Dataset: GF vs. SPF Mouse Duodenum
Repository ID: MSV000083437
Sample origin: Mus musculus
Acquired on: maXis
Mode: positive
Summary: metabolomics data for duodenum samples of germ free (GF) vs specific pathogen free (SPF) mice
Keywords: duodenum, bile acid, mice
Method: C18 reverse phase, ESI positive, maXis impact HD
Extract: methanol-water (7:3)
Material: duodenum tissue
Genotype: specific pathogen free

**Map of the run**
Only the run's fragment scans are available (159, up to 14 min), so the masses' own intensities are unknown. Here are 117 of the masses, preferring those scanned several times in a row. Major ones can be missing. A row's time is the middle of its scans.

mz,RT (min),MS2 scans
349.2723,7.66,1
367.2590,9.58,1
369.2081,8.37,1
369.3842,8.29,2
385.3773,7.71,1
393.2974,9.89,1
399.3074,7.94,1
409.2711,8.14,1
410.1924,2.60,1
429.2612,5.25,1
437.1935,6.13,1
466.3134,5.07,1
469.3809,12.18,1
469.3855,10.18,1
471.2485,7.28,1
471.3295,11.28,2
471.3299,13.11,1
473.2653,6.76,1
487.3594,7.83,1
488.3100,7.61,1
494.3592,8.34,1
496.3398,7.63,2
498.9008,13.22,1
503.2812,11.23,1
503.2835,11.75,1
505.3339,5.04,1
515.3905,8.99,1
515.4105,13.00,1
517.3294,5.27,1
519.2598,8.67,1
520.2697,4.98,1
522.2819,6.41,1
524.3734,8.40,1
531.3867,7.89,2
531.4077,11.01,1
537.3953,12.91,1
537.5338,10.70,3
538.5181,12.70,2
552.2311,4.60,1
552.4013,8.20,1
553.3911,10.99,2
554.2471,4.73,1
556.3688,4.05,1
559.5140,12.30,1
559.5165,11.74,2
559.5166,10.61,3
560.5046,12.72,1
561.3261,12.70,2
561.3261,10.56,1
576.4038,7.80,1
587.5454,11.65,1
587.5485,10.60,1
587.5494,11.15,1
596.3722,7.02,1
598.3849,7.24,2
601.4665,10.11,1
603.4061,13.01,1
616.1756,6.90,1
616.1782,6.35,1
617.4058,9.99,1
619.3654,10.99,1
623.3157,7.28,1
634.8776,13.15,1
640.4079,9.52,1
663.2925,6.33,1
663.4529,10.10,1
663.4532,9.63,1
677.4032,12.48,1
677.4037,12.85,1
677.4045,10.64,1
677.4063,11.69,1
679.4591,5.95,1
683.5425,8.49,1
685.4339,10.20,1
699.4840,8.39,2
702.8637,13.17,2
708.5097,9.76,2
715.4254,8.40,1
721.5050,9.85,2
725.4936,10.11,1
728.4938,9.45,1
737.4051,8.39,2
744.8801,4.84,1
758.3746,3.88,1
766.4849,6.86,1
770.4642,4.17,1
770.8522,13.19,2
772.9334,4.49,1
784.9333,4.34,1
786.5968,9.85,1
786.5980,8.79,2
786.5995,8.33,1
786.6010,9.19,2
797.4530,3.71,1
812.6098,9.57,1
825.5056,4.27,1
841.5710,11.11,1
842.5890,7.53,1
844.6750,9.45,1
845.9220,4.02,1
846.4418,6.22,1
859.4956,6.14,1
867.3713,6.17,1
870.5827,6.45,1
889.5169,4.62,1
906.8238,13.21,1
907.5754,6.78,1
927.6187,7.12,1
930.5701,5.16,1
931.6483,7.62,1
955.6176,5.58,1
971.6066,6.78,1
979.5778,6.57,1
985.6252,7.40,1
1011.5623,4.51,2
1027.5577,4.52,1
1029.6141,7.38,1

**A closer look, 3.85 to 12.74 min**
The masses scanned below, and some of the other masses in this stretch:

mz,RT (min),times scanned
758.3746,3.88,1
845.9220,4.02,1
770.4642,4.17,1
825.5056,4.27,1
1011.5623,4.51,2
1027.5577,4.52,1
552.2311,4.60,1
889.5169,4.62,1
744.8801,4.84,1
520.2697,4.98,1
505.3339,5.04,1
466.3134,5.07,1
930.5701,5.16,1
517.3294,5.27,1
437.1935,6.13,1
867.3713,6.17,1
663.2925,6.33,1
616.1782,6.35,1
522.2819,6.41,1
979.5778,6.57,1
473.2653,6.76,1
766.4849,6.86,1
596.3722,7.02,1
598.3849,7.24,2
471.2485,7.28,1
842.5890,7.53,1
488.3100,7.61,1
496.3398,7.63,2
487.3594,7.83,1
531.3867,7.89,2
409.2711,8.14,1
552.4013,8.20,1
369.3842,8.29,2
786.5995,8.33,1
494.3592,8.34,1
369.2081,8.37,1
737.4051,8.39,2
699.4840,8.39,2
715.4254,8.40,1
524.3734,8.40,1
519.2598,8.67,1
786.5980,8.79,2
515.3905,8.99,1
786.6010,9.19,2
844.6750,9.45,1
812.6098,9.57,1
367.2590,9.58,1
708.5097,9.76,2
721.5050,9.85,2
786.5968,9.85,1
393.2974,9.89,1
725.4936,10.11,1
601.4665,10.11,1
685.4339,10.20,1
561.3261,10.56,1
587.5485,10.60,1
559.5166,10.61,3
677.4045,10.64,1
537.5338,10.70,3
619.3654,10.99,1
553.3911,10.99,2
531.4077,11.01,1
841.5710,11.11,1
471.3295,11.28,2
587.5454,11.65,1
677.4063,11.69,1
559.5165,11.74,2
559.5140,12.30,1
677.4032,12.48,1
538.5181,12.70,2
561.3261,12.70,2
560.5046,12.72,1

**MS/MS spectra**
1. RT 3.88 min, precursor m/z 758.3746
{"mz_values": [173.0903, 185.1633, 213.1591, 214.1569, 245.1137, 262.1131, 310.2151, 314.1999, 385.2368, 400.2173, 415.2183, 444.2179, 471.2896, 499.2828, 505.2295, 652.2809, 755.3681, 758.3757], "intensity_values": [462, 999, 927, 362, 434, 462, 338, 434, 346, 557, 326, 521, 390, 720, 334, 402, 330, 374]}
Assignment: Ion C40H47F3N9O3+; neutral C40H46F3N9O3, RDBE 21; structure open.
Peak formulas, by exact mass: 758.3757 precursor | 262.1131 C6H15F3N5O3+

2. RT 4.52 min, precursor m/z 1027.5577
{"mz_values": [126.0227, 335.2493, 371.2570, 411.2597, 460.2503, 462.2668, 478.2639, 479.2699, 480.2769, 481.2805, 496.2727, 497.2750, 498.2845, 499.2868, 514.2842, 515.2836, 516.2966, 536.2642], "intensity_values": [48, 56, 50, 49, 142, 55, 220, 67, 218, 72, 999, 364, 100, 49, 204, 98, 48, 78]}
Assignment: Ion formula probably C52H87N2O14S2+. This ion alone may not settle the call.
Peak formulas, by exact mass: 496.2727 C26H42NO6S+ | 462.2668 C26H40NO4S+ | 371.2570 C24H35O3+ | 335.2493 C23H31N2+ | 126.0227 C2H8NO3S+

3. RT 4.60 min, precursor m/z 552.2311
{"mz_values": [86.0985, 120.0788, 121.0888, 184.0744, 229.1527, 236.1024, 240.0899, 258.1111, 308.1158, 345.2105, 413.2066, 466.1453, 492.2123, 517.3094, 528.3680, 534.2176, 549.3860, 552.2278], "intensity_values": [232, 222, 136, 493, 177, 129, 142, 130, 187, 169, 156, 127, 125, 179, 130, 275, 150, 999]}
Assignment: Neutral losses: C2H4O2 to 492.2123. Formula: undetermined. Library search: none.

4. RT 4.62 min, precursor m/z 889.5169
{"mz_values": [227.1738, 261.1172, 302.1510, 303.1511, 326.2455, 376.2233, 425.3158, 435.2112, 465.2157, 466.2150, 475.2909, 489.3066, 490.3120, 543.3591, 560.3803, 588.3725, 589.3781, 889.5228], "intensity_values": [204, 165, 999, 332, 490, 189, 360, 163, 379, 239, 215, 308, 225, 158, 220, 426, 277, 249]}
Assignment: Ion formula probably C47H69N8O9+.
Peak formulas, by exact mass: 889.5228 precursor | 425.3158 C27H41N2O2+ | 261.1172 C7H15N7O4+•
Ranked candidates for C47H68N8O9 [M+H]+: CC(C)CC(N)C(=O)NC(CC(C)C)C(=O)NC(C(=O)NC(C(=O)NC(Cc1ccc(O)cc1)C(=O)N1CCCC1C(=O)NC(Cc1c[nH]c2ccccc12)C(=O)O)C(C)C)C(C)C: 31% | none of these: 69%

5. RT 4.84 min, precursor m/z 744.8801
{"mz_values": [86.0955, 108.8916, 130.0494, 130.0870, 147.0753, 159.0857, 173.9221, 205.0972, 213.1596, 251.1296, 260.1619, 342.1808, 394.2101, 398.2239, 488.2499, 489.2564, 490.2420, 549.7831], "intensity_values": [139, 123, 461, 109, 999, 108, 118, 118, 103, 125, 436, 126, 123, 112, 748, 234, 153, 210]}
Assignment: Small ions: 130.0870 C6H12NO2+, 130.0494 C5H8NO3+. Formula: undetermined. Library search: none.

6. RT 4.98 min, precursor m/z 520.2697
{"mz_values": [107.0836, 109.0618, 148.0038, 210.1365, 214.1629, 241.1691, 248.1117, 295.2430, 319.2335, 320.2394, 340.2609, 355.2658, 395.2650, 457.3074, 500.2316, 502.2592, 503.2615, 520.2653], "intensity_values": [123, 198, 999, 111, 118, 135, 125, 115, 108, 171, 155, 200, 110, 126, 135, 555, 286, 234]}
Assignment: C26H43NNaO6S+; most likely C26H43NO6S as [M+Na]+. No structure assigned.
Peak formulas, by exact mass: 520.2653 precursor | 502.2592 C26H41NNaO5S+ loss of H2O | 340.2609 C21H35NNaO+ loss of C5H8O5S | 319.2335 C20H33NS+• | 248.1117 C10H18NO6+ | 214.1629 C12H24NS+ | 109.0618 C5H10NaO+

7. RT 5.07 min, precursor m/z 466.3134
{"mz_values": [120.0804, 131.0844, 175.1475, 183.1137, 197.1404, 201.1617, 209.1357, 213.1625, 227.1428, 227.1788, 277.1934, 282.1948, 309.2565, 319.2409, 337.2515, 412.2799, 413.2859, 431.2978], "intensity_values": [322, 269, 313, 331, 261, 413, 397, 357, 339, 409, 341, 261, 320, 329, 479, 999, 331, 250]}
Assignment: Ion formula probably C26H44NO6+. This spectrum alone may not be enough to confirm it.

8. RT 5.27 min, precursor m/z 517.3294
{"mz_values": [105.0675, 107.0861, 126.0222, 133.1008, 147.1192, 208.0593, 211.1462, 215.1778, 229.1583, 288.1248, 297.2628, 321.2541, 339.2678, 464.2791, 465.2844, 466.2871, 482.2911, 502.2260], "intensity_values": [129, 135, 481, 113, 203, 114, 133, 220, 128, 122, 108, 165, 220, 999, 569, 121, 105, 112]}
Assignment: Ion formula C26H49N2O6S+; adduct and structure open.

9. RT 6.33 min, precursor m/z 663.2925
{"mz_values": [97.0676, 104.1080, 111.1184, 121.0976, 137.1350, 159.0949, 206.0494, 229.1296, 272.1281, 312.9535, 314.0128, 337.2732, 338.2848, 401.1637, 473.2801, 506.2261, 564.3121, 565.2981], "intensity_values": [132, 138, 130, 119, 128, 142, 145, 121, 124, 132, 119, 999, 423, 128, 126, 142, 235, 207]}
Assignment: Formula only (level 4): C32H41F3N6O4S, [M+H]+.
Peak formulas, by exact mass: 564.3121 C32H40F2N5O2+ loss of H2FNO2S | 159.0949 C7H15N2S+ | 121.0976 C4H13N2O2+ | 104.1080 C5H14NO+

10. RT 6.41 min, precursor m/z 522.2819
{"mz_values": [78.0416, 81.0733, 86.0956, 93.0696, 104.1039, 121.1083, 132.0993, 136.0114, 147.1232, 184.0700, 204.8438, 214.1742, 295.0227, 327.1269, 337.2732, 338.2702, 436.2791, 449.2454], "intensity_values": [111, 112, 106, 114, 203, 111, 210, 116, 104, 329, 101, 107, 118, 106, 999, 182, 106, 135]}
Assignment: Ion formula probably C24H45NO9P+. This scan alone may not settle the call.

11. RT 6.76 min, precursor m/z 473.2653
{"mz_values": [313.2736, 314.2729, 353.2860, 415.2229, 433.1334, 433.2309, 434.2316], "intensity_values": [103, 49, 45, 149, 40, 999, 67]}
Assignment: Ion formula probably C29H38NaO4+.

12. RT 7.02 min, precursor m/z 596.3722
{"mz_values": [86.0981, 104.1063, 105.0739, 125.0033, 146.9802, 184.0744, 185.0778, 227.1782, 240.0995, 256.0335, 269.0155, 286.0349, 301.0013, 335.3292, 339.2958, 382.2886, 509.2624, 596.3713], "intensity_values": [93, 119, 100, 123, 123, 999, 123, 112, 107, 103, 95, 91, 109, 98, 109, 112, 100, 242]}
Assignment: Ion formula probably C32H55NO7P+.

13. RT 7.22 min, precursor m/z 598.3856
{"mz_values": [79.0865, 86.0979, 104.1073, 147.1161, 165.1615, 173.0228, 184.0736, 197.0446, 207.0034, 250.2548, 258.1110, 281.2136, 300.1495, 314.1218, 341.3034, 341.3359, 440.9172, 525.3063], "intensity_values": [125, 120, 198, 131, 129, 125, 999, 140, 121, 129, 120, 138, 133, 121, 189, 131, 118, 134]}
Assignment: Lipid: LPC 24:5 (C32H56NO7P, [M+H]+).
Peak formulas, by exact mass: 341.3034 C21H41O3+ | 281.2136 C20H27N+• | 258.1110 C8H21NO6P+ | 184.0736 C5H15NO4P+ | 147.1161 C11H15+ | 104.1073 C5H14NO+

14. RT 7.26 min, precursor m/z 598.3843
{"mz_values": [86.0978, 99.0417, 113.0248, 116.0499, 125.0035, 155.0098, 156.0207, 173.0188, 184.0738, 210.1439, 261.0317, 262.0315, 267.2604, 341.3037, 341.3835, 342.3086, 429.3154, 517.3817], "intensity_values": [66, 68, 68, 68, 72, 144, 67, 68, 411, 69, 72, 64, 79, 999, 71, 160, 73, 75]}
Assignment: Ion formula probably C32H57NO7P+. Likely class: Glycerophospholipids. This scan alone may not settle the call.
Peak formulas, by exact mass: 429.3154 C31H41O+ | 341.3037 C21H41O3+ | 261.0317 C13H10O4P+ | 184.0738 C5H15NO4P+ | 155.0098 C3H8O5P+ | 116.0499 C8H6N+

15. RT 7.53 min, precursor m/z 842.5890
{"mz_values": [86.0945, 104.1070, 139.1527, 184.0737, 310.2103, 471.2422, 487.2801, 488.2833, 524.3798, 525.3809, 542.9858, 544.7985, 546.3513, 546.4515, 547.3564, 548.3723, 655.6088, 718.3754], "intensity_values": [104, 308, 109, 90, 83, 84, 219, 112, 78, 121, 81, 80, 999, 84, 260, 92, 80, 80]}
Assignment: Ion formula probably C46H85NO10P+. Likely class: Glycerophospholipids.
Peak formulas, by exact mass: 548.3723 C28H55NO7P+ | 546.4515 C34H60NO4+ | 525.3809 C30H53O7+ | 487.2801 C25H44O7P+ | 184.0737 C5H15NO4P+ | 104.1070 C5H14NO+

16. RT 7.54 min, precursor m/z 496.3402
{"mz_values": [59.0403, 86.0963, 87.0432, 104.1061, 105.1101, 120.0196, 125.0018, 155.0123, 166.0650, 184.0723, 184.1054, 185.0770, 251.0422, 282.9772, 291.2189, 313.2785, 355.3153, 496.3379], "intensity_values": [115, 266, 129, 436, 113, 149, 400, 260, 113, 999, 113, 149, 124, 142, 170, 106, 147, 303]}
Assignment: Ion formula C24H51NO7P+; adduct and structure open. Likely class: Glycerophospholipids.
Peak formulas, by exact mass: 496.3379 precursor | 166.0650 C12H8N+ | 104.1061 C5H14NO+ | 87.0432 C4H7O2+ | 86.0963 C5H12N+

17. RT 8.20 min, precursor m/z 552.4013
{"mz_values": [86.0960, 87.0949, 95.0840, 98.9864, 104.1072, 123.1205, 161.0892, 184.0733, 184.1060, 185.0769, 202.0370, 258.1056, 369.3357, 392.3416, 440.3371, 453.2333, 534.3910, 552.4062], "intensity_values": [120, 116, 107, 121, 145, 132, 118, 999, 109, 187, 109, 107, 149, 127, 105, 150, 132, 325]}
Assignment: Fragments are those of a lysophosphatidylcholine. Mass fits LPC 20:0, C28H58NO7P, as [M+H]+. Branching and the place of the chain on the backbone are not determined.
Peak formulas, by exact mass: 552.4062 precursor | 534.3910 C28H57NO6P+ loss of H2O | 369.3357 C23H45O3+ loss of C5H14NO4P | 184.0733 C5H15NO4P+ | 104.1072 C5H14NO+ | 86.0960 C5H12N+

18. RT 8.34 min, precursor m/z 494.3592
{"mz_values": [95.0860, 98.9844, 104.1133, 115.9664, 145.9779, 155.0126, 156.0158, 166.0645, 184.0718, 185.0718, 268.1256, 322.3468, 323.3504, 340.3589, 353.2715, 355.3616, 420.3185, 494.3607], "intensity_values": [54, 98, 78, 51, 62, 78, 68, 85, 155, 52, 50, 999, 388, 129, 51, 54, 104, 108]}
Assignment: Ion formula C25H53NO6P+; adduct and structure open. Likely class: Glycerophospholipids.
Peak formulas, by exact mass: 494.3607 precursor | 340.3589 C22H46NO+ loss of C3H7O5P | 322.3468 C22H44N+ loss of C3H9O6P | 98.9844 H4O4P+ | 95.0860 C7H11+

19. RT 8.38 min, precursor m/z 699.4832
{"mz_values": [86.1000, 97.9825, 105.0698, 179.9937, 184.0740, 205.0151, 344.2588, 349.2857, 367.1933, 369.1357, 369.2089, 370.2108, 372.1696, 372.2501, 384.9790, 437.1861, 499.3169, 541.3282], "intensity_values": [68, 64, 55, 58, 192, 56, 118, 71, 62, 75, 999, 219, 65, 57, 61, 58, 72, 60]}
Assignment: Small ions: 105.0698 C8H9+. Ranked ion formulas (unconfirmed): C34H73N2O8P2+, score 0.34. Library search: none.

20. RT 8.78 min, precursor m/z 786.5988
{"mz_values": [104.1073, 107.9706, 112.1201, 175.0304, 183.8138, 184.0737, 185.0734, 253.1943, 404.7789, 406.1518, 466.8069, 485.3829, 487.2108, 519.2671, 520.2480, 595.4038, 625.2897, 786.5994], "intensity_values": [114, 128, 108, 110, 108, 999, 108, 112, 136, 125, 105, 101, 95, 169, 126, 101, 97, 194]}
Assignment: Level 3: PC 36:2 | C44H84NO8P | [M+H]+.
Peak formulas, by exact mass: 786.5994 precursor | 253.1943 C19H25+ | 184.0737 C5H15NO4P+ | 104.1073 C5H14NO+

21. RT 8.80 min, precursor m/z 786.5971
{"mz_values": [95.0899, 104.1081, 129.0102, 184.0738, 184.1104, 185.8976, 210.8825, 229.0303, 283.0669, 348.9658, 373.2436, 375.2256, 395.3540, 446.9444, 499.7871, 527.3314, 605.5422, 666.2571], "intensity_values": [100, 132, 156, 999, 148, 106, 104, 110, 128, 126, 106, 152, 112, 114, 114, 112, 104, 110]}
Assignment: Fragments are those of a phosphatidylcholine. Mass fits PC 36:2, C44H84NO8P, as [M+H]+.
Peak formulas, by exact mass: 395.3540 C28H45N+• | 184.1104 C6H19NO3P+ | 184.0738 C5H15NO4P+

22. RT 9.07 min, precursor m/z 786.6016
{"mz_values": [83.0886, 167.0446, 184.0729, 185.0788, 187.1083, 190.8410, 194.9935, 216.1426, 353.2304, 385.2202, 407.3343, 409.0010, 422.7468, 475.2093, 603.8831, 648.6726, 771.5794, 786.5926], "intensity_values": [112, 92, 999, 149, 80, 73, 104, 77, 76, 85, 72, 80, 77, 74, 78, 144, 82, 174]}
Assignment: Level 3: PC 36:2 | C44H84NO8P | [M+H]+. Only the total of carbons and double bonds is known.
Peak formulas, by exact mass: 786.5926 precursor | 184.0729 C5H15NO4P+

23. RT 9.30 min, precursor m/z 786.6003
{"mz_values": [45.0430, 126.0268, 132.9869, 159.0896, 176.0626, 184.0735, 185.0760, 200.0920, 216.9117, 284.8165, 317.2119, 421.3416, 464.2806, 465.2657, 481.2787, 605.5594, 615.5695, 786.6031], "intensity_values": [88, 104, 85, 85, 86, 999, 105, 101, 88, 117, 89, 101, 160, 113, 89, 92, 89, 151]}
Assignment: [M+H]+ of PC 36:2, C44H84NO8P (rule-based lipid annotation). Sum composition; the individual chains are not resolved.
Peak formulas, by exact mass: 786.6031 precursor | 615.5695 C41H75O3+ loss of C3H10NO5P | 317.2119 C20H29O3+ | 200.0920 C9H14NO4+ | 184.0735 C5H15NO4P+

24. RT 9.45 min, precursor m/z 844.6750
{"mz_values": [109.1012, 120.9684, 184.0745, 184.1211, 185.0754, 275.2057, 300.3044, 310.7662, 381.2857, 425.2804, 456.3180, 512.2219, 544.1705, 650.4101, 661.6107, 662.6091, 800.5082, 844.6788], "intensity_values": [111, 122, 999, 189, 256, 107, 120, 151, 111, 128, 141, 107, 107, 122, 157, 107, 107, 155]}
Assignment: phosphatidylcholine; PC 40:1; C48H94NO8P; [M+H]+. Only the total of carbons and double bonds is known.
Peak formulas, by exact mass: 844.6788 precursor | 662.6091 C42H80NO4+ loss of C6H15O4P | 661.6107 C43H81O4+ loss of C5H14NO4P | 425.2804 C24H42O4P+ | 120.9684 C2H2O4P+ | 109.1012 C8H13+

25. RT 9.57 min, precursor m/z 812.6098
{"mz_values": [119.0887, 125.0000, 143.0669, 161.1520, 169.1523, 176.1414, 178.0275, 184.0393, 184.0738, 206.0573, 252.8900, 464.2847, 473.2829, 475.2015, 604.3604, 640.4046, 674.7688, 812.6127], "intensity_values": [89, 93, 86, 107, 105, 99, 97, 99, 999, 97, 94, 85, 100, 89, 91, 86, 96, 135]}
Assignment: Ion formula probably C44H88NNaO8P+. This ion alone may not settle the call.
Peak formulas, by exact mass: 812.6127 precursor | 184.0393 C11H6NO2+ | 176.1414 C10H19NNa+ | 143.0669 C5H12NaO3+

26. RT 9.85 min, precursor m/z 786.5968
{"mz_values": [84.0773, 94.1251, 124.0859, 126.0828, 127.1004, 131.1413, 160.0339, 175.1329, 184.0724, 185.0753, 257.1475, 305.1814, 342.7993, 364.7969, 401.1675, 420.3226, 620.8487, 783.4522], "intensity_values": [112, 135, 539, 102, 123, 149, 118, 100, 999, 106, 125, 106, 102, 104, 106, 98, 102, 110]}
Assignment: Fragments are those of a phosphatidylcholine. Mass fits PC 36:2, C44H84NO8P, as [M+H]+.
Peak formulas, by exact mass: 420.3226 C22H47NO4P+ | 184.0724 C5H15NO4P+ | 175.1329 C9H19O3+

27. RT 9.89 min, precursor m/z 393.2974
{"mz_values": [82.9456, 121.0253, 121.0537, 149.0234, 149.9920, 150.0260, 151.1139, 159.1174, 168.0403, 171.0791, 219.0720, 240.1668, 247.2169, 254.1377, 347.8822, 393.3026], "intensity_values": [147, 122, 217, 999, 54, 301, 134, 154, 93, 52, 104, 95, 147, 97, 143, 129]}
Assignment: Small ions: 168.0403 C6H6N3O3+, 159.1174 C12H15+. Formula: undetermined. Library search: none.

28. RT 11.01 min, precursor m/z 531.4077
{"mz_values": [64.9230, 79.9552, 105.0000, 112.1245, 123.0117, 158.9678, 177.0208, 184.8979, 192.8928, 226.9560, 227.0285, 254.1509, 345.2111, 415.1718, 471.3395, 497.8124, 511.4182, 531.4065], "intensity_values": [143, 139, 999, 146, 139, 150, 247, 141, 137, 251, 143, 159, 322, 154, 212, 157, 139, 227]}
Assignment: C30H59O5S+; most likely C30H58O5S as [M+H]+. No structure assigned. Some main peaks are unassigned, so the spectrum may be mixed.

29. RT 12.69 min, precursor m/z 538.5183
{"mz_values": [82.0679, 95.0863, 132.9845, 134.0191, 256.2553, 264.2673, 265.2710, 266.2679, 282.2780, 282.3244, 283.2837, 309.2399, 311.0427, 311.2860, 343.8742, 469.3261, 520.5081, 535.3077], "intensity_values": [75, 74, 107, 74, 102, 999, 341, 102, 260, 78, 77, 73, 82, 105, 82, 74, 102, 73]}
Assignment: [M+H]+ of Cer 18:1;O2/16:0, C34H67NO3 (rule-based lipid annotation).
Peak formulas, by exact mass: 520.5081 C34H66NO2+ loss of H2O | 282.2780 C18H36NO+ | 264.2673 C18H34N+ | 95.0863 C7H11+

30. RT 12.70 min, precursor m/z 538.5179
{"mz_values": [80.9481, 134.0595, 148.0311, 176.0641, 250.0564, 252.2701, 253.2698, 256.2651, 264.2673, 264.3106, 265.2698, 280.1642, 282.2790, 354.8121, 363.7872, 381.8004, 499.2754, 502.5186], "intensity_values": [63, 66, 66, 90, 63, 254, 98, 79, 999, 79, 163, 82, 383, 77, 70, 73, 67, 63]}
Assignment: ceramide; Cer 18:1;O2/16:0; C34H67NO3; [M+H]+. Double-bond positions are not determined.
Peak formulas, by exact mass: 282.2790 C18H36NO+ | 264.2673 C18H34N+

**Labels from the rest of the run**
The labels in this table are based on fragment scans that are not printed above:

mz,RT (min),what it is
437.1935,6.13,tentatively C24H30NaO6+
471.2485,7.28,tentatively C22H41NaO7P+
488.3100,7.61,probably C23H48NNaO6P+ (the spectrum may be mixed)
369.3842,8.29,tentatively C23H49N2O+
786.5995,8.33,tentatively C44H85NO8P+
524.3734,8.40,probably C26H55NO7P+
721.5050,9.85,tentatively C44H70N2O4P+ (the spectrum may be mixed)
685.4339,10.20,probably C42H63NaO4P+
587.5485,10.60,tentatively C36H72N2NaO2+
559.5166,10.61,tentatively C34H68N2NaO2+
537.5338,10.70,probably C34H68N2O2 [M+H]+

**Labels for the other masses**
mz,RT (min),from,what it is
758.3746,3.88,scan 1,C40H47F3N9O3+
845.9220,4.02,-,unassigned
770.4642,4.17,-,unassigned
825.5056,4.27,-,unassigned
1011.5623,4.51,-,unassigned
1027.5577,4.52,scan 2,tentatively C52H87N2O14S2+
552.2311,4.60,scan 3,unassigned
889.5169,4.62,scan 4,tentatively C47H69N8O9+
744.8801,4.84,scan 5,unassigned
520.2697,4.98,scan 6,probably C26H43NO6S [M+Na]+
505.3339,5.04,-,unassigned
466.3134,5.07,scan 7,tentatively C26H44NO6+
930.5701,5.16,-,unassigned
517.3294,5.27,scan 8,probably C26H49N2O6S+
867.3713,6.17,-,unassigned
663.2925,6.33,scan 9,probably C32H41F3N6O4S [M+H]+
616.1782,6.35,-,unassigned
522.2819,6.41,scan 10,tentatively C24H45NO9P+
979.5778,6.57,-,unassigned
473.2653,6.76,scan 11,tentatively C29H38NaO4+
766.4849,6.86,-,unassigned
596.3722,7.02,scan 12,tentatively C32H55NO7P+
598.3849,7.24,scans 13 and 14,"LPC 24:5, C32H56NO7P [M+H]+"
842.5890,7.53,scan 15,tentatively C46H85NO10P+
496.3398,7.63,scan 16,C24H51NO7P+
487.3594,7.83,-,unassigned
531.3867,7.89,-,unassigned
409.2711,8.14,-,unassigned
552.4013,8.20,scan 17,"LPC 20:0, C28H58NO7P [M+H]+"
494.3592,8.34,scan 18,C25H53NO6P+
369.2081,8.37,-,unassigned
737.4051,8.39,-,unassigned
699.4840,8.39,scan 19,unassigned
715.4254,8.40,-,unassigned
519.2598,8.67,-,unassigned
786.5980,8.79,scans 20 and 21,"PC 36:2, C44H84NO8P [M+H]+"
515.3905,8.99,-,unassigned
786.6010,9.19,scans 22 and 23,"PC 36:2, C44H84NO8P [M+H]+"
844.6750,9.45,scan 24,"PC 40:1, C48H94NO8P [M+H]+"
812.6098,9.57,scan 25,tentatively C44H88NNaO8P+
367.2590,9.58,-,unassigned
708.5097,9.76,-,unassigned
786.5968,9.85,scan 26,"PC 36:2, C44H84NO8P [M+H]+"
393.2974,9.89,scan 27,unassigned
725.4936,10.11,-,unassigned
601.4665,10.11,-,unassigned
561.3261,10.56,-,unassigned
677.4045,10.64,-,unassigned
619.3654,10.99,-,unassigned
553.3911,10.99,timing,probably [M+Na]+ of the molecule that gives 531.4077 (C30H58O5S)
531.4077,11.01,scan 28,probably C30H58O5S [M+H]+ (the spectrum may be mixed)
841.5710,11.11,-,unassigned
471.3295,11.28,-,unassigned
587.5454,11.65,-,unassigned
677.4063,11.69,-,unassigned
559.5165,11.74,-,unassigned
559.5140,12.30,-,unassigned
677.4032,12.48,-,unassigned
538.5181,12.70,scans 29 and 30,"Cer 18:1;O2/16:0, C34H67NO3 [M+H]+"
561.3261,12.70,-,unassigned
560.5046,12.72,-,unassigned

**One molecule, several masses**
- At 11.01 min, 2 masses probably come from one molecule, C30H58O5S: 531.4077 [M+H]+ and 553.3911 [M+Na]+.